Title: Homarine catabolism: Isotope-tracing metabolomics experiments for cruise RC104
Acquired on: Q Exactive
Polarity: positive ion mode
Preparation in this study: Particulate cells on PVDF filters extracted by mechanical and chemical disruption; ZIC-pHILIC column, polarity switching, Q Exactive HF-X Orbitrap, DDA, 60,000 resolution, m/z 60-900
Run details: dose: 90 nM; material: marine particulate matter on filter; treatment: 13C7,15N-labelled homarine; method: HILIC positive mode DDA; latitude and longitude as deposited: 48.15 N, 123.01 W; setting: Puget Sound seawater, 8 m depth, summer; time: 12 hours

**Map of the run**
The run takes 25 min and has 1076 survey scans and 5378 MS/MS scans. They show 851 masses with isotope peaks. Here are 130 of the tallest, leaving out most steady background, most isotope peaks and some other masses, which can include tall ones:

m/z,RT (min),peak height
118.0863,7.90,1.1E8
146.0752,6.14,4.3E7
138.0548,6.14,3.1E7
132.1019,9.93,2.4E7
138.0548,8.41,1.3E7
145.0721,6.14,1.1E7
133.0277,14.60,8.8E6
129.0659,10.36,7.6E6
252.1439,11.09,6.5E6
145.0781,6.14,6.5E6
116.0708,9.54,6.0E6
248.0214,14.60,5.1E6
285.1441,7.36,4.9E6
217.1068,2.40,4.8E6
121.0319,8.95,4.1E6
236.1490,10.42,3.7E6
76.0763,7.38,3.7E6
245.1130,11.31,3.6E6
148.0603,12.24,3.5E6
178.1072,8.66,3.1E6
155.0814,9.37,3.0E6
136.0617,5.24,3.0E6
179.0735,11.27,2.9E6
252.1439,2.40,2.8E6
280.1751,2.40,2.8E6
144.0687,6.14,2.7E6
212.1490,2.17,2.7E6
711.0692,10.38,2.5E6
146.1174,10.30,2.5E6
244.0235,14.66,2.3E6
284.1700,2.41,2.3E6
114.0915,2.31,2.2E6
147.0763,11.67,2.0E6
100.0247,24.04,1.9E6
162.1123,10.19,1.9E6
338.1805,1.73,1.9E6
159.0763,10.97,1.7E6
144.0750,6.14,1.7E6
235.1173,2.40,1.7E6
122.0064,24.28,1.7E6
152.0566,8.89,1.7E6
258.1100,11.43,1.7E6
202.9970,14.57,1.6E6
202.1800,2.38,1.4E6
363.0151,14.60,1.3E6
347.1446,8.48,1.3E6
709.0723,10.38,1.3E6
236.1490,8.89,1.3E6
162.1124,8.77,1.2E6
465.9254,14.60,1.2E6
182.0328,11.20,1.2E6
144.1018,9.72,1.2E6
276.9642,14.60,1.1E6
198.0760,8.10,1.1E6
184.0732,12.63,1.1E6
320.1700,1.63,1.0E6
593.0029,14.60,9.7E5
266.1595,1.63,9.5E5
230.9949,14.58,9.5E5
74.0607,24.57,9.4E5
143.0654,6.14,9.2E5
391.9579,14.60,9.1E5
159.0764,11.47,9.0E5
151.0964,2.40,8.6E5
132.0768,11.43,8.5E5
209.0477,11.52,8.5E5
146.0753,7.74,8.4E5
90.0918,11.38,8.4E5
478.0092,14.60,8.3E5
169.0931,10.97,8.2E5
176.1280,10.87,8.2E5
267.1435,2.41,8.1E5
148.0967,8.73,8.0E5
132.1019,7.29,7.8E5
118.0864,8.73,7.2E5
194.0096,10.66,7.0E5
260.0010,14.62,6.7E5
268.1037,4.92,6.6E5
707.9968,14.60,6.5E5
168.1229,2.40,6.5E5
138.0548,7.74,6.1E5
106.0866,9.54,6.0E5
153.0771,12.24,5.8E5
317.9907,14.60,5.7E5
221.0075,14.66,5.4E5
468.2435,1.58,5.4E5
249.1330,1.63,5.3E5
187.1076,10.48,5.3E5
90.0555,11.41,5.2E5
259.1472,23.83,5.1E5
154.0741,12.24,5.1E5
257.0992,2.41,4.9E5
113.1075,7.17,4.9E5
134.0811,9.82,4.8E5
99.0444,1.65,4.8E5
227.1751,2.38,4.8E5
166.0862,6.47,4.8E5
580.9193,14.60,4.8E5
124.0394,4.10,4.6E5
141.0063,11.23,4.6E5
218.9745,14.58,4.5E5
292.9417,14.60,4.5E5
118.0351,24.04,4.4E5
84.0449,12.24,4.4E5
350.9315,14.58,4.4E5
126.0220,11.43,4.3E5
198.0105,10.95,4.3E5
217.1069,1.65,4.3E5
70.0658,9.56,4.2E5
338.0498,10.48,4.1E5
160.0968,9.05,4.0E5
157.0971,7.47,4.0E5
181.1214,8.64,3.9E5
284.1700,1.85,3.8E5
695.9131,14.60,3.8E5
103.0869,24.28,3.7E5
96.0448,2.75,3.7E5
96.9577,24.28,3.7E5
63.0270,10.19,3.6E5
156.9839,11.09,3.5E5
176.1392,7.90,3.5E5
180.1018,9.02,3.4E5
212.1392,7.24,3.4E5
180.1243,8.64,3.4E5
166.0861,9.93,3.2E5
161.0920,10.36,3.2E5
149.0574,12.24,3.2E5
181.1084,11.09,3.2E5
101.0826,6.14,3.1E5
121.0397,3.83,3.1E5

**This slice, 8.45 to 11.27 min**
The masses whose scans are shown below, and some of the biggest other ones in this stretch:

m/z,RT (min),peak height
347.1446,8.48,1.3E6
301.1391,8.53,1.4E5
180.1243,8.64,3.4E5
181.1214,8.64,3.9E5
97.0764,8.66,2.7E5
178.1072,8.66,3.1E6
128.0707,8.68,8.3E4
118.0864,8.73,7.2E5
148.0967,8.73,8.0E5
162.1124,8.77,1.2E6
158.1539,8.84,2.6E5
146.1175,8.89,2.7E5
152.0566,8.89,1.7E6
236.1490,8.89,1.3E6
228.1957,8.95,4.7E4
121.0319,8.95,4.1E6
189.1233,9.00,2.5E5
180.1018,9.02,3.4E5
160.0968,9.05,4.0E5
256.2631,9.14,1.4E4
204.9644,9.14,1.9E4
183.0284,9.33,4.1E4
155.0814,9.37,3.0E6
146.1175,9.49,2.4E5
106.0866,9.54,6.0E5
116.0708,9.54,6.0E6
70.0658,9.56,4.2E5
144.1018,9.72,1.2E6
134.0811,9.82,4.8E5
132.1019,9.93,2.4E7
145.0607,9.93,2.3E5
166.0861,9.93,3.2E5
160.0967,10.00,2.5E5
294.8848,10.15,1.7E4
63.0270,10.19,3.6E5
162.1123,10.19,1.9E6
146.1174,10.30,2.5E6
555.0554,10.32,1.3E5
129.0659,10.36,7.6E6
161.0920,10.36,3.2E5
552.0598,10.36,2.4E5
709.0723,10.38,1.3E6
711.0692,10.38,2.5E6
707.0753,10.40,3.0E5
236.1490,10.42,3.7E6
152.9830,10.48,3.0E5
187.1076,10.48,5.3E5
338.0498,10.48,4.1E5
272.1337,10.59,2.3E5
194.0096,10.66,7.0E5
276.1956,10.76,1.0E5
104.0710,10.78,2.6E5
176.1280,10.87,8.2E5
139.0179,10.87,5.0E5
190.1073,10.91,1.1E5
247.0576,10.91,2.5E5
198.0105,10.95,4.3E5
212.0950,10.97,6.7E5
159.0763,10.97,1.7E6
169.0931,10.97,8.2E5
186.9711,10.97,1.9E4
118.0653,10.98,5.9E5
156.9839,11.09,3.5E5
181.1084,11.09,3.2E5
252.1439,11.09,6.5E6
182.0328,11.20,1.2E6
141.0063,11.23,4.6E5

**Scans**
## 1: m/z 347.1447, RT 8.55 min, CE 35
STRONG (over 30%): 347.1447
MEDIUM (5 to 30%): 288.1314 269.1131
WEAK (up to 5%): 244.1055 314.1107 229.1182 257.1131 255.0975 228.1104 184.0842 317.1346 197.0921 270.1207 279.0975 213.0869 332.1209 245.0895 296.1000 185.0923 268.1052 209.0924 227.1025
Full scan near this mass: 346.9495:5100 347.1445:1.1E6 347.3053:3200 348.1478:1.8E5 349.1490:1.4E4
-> Likely formula C14H22N2O8 ([M+H]+, ion C14H23N2O8+). Class: Carboxylic acids and derivatives.
Chance of each structure for C14H22N2O8 [M+H]+:
- 0.12 Porphyra-334, COC1=C(NC(C(=O)O)C(C)O)CC(O)(CO)CC1=NCC(=O)O
- 0.88 something else
Peak formulas, by exact mass:
- 184.0842 C8H12N2O3+•
- 185.0923 C8H13N2O3+ (C6H10O5 lost)
- 197.0921 C9H13N2O3+ (C5H10O5 lost)
- 209.0924 C10H13N2O3+ (C4H10O5 lost)
- 213.0869 C9H13N2O4+ (C5H10O4 lost)
- 227.1025 C10H15N2O4+ (C4H8O4 lost)
- 228.1104 C10H16N2O4+•
- 229.1182 C10H17N2O4+ (C4H6O4 lost)
- 244.1055 C10H16N2O5+•
- 245.0895 C10H15NO6+•
- 255.0975 C11H15N2O5+ (C3H8O3 lost)
- 257.1131 C11H17N2O5+ (C3H6O3 lost)
- 268.1052 C12H16N2O5+•
- 269.1131 C12H17N2O5+ (C2H6O3 lost)
- 279.0975 C13H15N2O5+
- 288.1314 C12H20N2O6+•
- 314.1107 C13H18N2O7+•
- 317.1346 C13H21N2O7+ (CH2O lost)
- 347.1447 precursor

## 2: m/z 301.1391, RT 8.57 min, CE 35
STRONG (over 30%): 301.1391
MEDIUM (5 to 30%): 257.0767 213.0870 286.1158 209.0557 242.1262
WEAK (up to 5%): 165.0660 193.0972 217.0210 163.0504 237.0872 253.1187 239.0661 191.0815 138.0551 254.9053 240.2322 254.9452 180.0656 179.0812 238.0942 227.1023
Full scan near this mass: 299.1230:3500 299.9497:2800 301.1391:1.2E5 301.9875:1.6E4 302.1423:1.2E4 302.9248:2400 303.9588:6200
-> Likely formula C13H20N2O6 ([M+H]+, ion C13H21N2O6+). Class: Carboxylic acids and derivatives.
Peak formulas, by exact mass:
- 138.0551 C7H8NO2+ (C6H13NO4 lost)
- 163.0504 C8H7N2O2+
- 165.0660 C8H9N2O2+ (C5H12O4 lost)
- 179.0812 C9H11N2O2+ (C4H10O4 lost)
- 180.0656 C9H10NO3+ (C4H11NO3 lost)
- 191.0815 C10H11N2O2+
- 193.0972 C10H13N2O2+ (C3H8O4 lost)
- 213.0870 C9H13N2O4+ (C4H8O2 lost)
- 227.1023 C10H15N2O4+ (C3H6O2 lost)
- 237.0872 C11H13N2O4+
- 239.0661 C10H11N2O5+
- 242.1262 C11H18N2O4+•
- 253.1187 C12H17N2O4+ (CH4O2 lost)
- 257.0767 C10H13N2O6+ (C3H8 lost)
- 286.1158 C12H18N2O6+•
- 301.1391 precursor

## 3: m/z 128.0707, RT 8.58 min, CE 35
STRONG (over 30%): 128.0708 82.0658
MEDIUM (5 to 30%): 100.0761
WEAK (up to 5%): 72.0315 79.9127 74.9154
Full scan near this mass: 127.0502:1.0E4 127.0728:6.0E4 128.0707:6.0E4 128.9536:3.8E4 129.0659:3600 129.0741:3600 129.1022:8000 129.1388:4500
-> Ion formula C6H10NO2+; adduct and structure open. Class: Carboxylic acids and derivatives.
Chance of each structure for C6H9NO2 [M+H]+:
- 0.06 2-azabicyclo[3.1.0]hexan-1-yl formate, O=COC12CC1CCN2
- 0.04 3-ethenylmorpholin-2-one, C=CC1NCCOC1=O
- 0.90 something else
Peak formulas, by exact mass:
- 82.0658 C5H8N+ (CH2O2 lost)
- 100.0761 C5H10NO+ (CO lost)
- 128.0708 precursor

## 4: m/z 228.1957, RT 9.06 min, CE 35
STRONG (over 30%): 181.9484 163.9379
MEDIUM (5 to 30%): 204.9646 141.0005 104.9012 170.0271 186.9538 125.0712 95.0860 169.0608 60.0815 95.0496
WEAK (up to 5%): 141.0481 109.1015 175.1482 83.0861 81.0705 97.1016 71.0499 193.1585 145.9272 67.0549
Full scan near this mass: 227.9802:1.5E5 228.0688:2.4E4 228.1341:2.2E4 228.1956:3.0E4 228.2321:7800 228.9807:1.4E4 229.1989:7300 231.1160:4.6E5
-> Best ion formula, uncertain: C13H26NO2+. Some main peaks are unassigned, so the spectrum may be mixed. The spectrum may be mixed.

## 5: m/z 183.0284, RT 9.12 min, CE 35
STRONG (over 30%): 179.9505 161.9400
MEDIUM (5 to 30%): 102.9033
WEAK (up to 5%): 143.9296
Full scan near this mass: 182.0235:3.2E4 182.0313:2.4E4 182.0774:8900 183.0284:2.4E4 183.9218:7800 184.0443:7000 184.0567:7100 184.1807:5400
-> Reads as inorganic or metal-containing ion.

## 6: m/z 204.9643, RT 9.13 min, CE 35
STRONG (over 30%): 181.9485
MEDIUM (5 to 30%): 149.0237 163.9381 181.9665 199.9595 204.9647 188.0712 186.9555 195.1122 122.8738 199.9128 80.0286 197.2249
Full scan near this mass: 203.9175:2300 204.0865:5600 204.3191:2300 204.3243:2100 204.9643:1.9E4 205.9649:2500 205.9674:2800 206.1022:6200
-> Reads as inorganic or metal-containing ion.

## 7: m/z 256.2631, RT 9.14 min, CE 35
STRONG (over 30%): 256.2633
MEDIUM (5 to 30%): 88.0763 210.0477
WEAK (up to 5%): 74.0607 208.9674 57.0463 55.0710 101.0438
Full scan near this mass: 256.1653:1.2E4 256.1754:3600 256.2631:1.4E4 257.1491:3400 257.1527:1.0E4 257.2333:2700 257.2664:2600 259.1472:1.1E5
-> Likely formula C16H33NO ([M+H]+, ion C16H34NO+). The spectrum may be mixed.

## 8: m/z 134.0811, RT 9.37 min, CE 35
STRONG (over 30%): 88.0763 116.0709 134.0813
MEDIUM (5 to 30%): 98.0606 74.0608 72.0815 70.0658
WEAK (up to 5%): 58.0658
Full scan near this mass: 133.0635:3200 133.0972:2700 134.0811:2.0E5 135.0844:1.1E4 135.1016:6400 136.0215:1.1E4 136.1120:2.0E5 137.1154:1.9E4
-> Likely formula C5H11NO3 ([M+H]+, ion C5H12NO3+). Class: Carboxylic acids and derivatives.
Chance of each structure for C5H11NO3 [M+H]+:
- 0.06 2-Amino-4-hydroxy-3-methylbutanoic acid, CC(CO)C(N)C(=O)O
- 0.06 CC(C)(O)C(N)C(=O)O
- 0.04 CCC(O)C(N)C(=O)O
- 0.84 something else
Peak formulas, by exact mass:
- 70.0658 C4H8N+ (CH2O2 + H2O lost)
- 72.0815 C4H10N+ (CH2O3 lost)
- 74.0608 C3H8NO+ (C2H4O2 lost)
- 88.0763 C4H10NO+ (CH2O2 lost)
- 98.0606 C5H8NO+ (2 H2O lost)
- 116.0709 C5H10NO2+ (H2O lost)
- 134.0813 precursor

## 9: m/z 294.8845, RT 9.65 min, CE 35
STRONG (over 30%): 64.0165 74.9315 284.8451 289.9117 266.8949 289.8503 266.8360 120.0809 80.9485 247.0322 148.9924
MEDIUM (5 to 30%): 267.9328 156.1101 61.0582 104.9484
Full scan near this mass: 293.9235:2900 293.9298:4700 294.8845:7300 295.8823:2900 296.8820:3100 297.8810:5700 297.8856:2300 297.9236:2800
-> Reads as inorganic or metal-containing ion.

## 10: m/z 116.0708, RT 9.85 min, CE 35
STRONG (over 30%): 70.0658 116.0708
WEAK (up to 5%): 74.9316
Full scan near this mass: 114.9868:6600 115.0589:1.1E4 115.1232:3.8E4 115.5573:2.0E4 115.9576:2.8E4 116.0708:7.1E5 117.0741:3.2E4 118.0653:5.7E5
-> Ion formula C5H10NO2+; adduct and structure open. Class: Carboxylic acids and derivatives.
Chance of each structure for C5H9NO2 [M+H]+:
- 0.18 Proline, O=C(O)C1CCCN1
- 0.82 something else
Peak formulas, by exact mass:
- 70.0658 C4H8N+ (CH2O2 lost)
- 116.0708 precursor

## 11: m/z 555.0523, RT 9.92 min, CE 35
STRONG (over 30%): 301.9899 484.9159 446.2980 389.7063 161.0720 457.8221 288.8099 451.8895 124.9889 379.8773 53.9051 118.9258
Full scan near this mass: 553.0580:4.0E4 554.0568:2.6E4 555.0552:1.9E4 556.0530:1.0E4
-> Reads as inorganic or metal-containing ion.

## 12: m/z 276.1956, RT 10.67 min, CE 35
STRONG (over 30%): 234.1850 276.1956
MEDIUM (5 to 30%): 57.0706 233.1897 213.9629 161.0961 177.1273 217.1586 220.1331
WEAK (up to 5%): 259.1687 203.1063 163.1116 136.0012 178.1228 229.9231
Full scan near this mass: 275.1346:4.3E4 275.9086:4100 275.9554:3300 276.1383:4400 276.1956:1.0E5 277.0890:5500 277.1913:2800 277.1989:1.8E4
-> Ion formula C17H26NO2+; adduct and structure open.
Chance of each structure for C17H25NO2 [M+H]+:
- 0.10 CC(C)(C)c1cc(C2CC(=O)N2)cc(C(C)(C)C)c1O (in silico)
- 0.03 3-(3,5-ditert-butyl-2-hydroxyphenyl)prop-2-enamide, CC(C)(C)c1cc(C=CC(N)=O)c(O)c(C(C)(C)C)c1
- 0.87 something else
Peak formulas, by exact mass:
- 57.0706 C4H9+
- 161.0961 C11H13O+ (C6H13NO lost)
- 177.1273 C12H17O+ (C5H9NO lost)
- 217.1586 C15H21O+ (C2H5NO lost)
- 220.1331 C13H18NO2+ (C4H8 lost)
- 233.1897 C16H25O+ (HNCO lost)
- 234.1850 C15H24NO+ (C2H2O lost)
- 276.1956 precursor

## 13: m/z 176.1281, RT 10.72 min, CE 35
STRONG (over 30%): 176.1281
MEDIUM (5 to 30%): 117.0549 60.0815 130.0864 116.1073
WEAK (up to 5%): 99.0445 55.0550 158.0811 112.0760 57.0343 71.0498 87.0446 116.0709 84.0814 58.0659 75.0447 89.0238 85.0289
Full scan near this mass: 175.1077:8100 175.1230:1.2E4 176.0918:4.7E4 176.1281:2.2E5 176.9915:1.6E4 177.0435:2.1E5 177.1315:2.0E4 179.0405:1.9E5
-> Ion formula C8H18NO3+; adduct and structure open.
Peak formulas, by exact mass:
- 55.0550 C4H7+ (C4H11NO3 lost)
- 57.0343 C3H5O+ (C5H13NO2 lost)
- 58.0659 C3H8N+ (C5H10O3 lost)
- 60.0815 C3H10N+ (C5H8O3 lost)
- 71.0498 C4H7O+ (C4H11NO2 lost)
- 75.0447 C3H7O2+ (C5H11NO lost)
- 84.0814 C5H10N+ (C3H8O3 lost)
- 85.0289 C4H5O2+
- 87.0446 C4H7O2+ (C4H11NO lost)
- 89.0238 C3H5O3+ (C5H13N lost)
- 99.0445 C5H7O2+
- 112.0760 C6H10NO+
- 116.0709 C5H10NO2+ (C3H8O lost)
- 116.1073 C6H14NO+ (C2H4O2 lost)
- 117.0549 C5H9O3+ (C3H9N lost)
- 130.0864 C6H12NO2+ (C2H6O lost)
- 176.1281 precursor

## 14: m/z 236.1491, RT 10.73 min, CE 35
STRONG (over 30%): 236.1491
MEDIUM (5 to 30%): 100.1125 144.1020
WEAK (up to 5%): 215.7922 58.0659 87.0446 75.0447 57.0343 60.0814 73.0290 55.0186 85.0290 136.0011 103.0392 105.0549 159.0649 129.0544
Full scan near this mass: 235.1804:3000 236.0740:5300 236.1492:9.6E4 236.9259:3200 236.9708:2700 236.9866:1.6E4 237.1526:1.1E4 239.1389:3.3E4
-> Ion formula C10H22NO5+; adduct and structure open.
Peak formulas, by exact mass:
- 55.0186 C3H3O+
- 57.0343 C3H5O+ (C7H17NO4 lost)
- 58.0659 C3H8N+ (C7H14O5 lost)
- 60.0814 C3H10N+ (C7H12O5 lost)
- 73.0290 C3H5O2+ (C7H17NO3 lost)
- 75.0447 C3H7O2+ (C7H15NO3 lost)
- 85.0290 C4H5O2+
- 87.0446 C4H7O2+ (C6H15NO3 lost)
- 100.1125 C6H14N+ (C4H8O5 lost)
- 103.0392 C4H7O3+ (C6H15NO2 lost)
- 105.0549 C4H9O3+ (C6H13NO2 lost)
- 129.0544 C6H9O3+
- 144.1020 C7H14NO2+ (C3H8O3 lost)
- 159.0649 C7H11O4+
- 236.1491 precursor

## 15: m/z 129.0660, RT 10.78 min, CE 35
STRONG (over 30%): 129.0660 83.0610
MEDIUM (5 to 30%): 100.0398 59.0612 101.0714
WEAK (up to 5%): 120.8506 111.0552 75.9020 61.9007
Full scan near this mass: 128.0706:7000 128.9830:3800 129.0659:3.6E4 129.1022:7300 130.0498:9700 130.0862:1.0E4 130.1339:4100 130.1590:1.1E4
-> Likely formula C5H8N2O2 ([M+H]+, ion C5H9N2O2+). Class: Carboxylic acids and derivatives.
Chance of each structure for C5H8N2O2 [M+H]+:
- 0.10 1,2,5,6-tetrahydropyrimidine-6-carboxylic acid, O=C(O)C1CC=NCN1
- 0.08 1,2,3,6-tetrahydropyrazine-2-carboxylic acid, O=C(O)C1CN=CCN1
- 0.82 something else
Peak formulas, by exact mass:
- 59.0612 C2H7N2+ (C3H2O2 lost)
- 83.0610 C4H7N2+ (CH2O2 lost)
- 100.0398 C4H6NO2+ (CH3N lost)
- 101.0714 C4H9N2O+ (CO lost)
- 111.0552 C5H7N2O+ (H2O lost)
- 129.0660 precursor

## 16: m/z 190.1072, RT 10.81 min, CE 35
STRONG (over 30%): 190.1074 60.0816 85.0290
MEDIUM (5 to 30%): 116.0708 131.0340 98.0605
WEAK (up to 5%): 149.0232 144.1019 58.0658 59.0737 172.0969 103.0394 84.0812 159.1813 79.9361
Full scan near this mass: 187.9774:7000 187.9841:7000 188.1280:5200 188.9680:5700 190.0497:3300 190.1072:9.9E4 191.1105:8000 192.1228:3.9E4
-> Ion formula C8H16NO4+; adduct and structure open.
Peak formulas, by exact mass:
- 58.0658 C3H8N+ (C5H8O4 lost)
- 60.0816 C3H10N+ (C5H6O4 lost)
- 85.0290 C4H5O2+ (C4H11NO2 lost)
- 98.0605 C5H8NO+ (C3H8O3 lost)
- 103.0394 C4H7O3+ (C4H9NO lost)
- 116.0708 C5H10NO2+ (C3H6O2 lost)
- 131.0340 C5H7O4+ (C3H9N lost)
- 144.1019 C7H14NO2+ (CH2O2 lost)
- 172.0969 C8H14NO3+ (H2O lost)
- 190.1074 precursor

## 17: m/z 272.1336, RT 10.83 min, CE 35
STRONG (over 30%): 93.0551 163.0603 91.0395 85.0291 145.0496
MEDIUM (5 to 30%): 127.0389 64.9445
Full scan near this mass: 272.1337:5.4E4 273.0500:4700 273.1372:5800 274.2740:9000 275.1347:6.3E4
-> Likely formula C9H18O8 ([M+NH4]+, ion C9H22NO8+).
Chance of each structure for C9H18O8 [M+NH4]+:
- 0.41 OCC(O)COC1OC(CO)C(O)C(O)C1O
- 0.33 2-(alpha-galactosyl)glycerol, OCC(CO)OC1OC(CO)C(O)C(O)C1O
- 0.03 CC(CO)OOC1OC(CO)C(O)C(O)C1O
- 0.23 something else
Peak formulas, by exact mass:
- 85.0291 C4H5O2+
- 91.0395 C3H7O3+ (C6H15NO5 lost)
- 93.0551 C3H9O3+ (C6H13NO5 lost)
- 127.0389 C6H7O3+
- 145.0496 C6H9O4+
- 163.0603 C6H11O5+

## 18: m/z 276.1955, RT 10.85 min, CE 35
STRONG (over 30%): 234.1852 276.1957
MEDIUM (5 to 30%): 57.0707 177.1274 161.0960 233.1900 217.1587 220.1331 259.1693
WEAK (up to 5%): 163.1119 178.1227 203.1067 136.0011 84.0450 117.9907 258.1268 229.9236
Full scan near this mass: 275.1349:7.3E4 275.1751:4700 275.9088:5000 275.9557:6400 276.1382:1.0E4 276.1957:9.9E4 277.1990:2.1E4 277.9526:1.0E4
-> Ion formula C17H26NO2+; adduct and structure open.
Chance of each structure for C17H25NO2 [M+H]+:
- 0.10 CC(C)(C)c1cc(C2CC(=O)N2)cc(C(C)(C)C)c1O (in silico)
- 0.03 3-(3,5-ditert-butyl-2-hydroxyphenyl)prop-2-enamide, CC(C)(C)c1cc(C=CC(N)=O)c(O)c(C(C)(C)C)c1
- 0.87 something else
Peak formulas, by exact mass:
- 57.0707 C4H9+
- 161.0960 C11H13O+ (C6H13NO lost)
- 163.1119 C11H15O+ (C6H11NO lost)
- 177.1274 C12H17O+ (C5H9NO lost)
- 217.1587 C15H21O+ (C2H5NO lost)
- 220.1331 C13H18NO2+ (C4H8 lost)
- 233.1900 C16H25O+ (HNCO lost)
- 234.1852 C15H24NO+ (C2H2O lost)
- 259.1693 C17H23O2+ (NH3 lost)
- 276.1957 precursor

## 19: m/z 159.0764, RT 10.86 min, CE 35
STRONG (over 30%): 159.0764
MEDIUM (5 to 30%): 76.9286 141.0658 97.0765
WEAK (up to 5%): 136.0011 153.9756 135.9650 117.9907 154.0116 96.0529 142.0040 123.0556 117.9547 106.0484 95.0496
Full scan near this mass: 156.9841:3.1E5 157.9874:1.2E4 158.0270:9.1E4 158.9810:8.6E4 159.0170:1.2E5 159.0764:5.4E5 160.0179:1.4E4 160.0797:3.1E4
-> Best ion formula, uncertain: C6H11N2O3+.

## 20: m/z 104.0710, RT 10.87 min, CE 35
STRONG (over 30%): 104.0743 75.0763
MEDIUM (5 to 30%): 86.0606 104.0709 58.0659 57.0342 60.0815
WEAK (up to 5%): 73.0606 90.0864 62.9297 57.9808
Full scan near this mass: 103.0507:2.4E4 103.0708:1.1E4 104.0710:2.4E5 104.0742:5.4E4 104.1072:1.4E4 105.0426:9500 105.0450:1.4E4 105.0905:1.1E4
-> Losses from the precursor: H2O to 86.0606, CO2 to 60.0815, CH2O2 to 58.0659. Low-mass fragments fit 86.0606 C4H8NO+. Formula: undetermined. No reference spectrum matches.

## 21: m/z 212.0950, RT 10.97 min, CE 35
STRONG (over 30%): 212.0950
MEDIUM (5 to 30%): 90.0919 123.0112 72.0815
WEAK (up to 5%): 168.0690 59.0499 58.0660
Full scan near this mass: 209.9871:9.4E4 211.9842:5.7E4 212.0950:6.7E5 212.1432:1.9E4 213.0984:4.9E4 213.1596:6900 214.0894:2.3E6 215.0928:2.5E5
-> Ion formula C7H18NO4S+; adduct and structure open. Class: Organic sulfonic acids and derivatives.
Peak formulas, by exact mass:
- 58.0660 C3H8N+ (C4H10O4S lost)
- 59.0499 C3H7O+ (C4H11NO3S lost)
- 72.0815 C4H10N+ (C3H8O4S lost)
- 90.0919 C4H12NO+ (C3H6O3S lost)
- 123.0112 C3H7O3S+ (C4H11NO lost)
- 168.0690 C5H14NO3S+ (C2H4O lost)
- 212.0950 precursor

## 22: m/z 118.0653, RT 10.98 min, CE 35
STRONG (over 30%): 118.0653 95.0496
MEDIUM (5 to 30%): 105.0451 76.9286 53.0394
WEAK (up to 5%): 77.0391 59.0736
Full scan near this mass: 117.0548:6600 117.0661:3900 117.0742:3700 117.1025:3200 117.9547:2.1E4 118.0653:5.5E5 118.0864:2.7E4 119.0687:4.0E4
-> Best ion formula, uncertain: C8H8N+.

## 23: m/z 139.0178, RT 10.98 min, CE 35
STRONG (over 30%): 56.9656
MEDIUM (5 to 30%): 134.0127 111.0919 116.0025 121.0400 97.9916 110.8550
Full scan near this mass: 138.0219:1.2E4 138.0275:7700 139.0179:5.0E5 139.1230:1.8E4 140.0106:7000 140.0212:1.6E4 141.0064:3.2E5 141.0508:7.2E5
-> Likely calcium adduct ion: CaC4H7N2O+. A better scan would help confirm this.

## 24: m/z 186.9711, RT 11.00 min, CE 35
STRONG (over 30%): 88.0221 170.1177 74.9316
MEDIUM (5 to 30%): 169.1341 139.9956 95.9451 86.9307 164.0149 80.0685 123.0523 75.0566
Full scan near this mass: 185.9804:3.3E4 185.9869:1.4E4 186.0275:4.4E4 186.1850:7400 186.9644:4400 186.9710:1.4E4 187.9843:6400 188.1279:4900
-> Formula: undetermined. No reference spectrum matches.

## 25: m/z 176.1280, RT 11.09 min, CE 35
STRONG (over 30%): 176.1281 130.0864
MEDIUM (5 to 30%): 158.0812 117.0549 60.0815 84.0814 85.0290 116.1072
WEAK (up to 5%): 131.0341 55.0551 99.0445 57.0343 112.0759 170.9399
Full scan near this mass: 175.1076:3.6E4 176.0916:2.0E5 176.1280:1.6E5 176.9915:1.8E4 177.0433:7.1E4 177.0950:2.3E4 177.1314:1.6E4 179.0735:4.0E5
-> Likely formula C8H17NO3 ([M+H]+, ion C8H18NO3+). The spectrum may be mixed.
Peak formulas, by exact mass:
- 60.0815 C3H10N+ (C5H8O3 lost)
- 84.0814 C5H10N+ (C3H8O3 lost)
- 85.0290 C4H5O2+
- 116.1072 C6H14NO+ (C2H4O2 lost)
- 117.0549 C5H9O3+ (C3H9N lost)
- 130.0864 C6H12NO2+ (C2H6O lost)
- 176.1281 precursor

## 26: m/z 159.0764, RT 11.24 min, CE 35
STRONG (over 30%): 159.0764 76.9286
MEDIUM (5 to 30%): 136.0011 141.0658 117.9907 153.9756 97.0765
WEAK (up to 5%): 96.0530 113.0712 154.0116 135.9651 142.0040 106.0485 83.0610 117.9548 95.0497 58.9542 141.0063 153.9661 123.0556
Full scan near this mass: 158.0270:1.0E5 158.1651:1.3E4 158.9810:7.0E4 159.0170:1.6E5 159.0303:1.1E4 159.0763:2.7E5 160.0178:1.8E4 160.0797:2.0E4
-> Best ion formula, uncertain: C6H11N2O3+.

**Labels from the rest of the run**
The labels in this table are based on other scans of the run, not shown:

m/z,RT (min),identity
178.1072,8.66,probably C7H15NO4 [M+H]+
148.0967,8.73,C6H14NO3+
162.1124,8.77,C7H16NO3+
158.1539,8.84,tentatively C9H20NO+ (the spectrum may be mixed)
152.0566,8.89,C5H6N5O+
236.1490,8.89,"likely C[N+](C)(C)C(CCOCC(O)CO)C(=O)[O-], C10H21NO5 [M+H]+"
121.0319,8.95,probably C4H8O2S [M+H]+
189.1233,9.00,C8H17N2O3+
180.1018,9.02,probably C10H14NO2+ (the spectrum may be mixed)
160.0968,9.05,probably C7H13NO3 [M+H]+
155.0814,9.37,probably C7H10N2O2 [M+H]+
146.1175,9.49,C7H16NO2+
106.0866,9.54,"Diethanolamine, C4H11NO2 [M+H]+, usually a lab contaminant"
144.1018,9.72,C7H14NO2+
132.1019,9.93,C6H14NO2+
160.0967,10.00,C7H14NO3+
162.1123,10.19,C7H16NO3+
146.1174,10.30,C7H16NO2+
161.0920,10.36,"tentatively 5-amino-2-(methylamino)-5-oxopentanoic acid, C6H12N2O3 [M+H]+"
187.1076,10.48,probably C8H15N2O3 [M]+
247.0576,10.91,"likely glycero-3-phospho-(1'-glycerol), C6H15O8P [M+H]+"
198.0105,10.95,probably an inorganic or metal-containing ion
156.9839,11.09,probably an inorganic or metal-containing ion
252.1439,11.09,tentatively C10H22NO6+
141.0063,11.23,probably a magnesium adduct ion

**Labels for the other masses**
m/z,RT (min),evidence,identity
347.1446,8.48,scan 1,probably C14H22N2O8 [M+H]+
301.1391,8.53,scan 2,probably C13H20N2O6 [M+H]+
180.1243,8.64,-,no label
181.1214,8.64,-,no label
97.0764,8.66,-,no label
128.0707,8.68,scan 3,C6H10NO2+
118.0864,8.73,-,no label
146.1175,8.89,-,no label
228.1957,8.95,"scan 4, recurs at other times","tentatively C13H26NO2+ (the spectrum may be mixed) (perhaps background, or a peak's tail)"
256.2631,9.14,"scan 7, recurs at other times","probably C16H33NO [M+H]+ (the spectrum may be mixed) (perhaps background, or a peak's tail)"
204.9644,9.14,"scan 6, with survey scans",probably an isotope peak of 202.9663
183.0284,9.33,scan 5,probably an inorganic or metal-containing ion
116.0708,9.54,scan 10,C5H10NO2+
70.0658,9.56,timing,"probably [M+H-2H2O]+ of the molecule that gives 106.0866 (Diethanolamine), usually a lab contaminant"
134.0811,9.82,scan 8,probably C5H11NO3 [M+H]+
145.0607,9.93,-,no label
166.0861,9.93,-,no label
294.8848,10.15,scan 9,probably an inorganic or metal-containing ion
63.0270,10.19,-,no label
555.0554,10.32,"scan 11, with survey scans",probably an isotope peak of 553.0583
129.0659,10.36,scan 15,probably C5H8N2O2 [M+H]+
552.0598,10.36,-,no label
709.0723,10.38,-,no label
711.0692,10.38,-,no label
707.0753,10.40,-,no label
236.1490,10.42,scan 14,C10H22NO5+
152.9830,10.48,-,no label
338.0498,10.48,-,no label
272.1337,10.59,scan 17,probably C9H18O8 [M+NH4]+
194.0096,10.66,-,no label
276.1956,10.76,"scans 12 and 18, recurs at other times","C17H26NO2+ (perhaps background, or a peak's tail)"
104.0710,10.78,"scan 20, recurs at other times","no label (perhaps background, or a peak's tail)"
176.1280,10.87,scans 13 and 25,probably C8H17NO3 [M+H]+ (the spectrum may be mixed)
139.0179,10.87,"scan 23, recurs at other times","probably a calcium adduct ion (perhaps background, or a peak's tail)"
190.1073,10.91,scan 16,C8H16NO4+
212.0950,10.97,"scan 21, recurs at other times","C7H18NO4S+ (perhaps background, or a peak's tail)"
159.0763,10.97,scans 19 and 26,tentatively C6H11N2O3+
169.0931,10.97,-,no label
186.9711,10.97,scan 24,no label
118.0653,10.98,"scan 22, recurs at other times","tentatively C8H8N+ (perhaps background, or a peak's tail)"
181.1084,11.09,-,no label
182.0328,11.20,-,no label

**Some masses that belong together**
- At 9.54 min, 2 masses probably come from one molecule, Diethanolamine (C4H11NO2), usually a lab contaminant: 106.0866 [M+H]+ and 70.0658 [M+H-2H2O]+.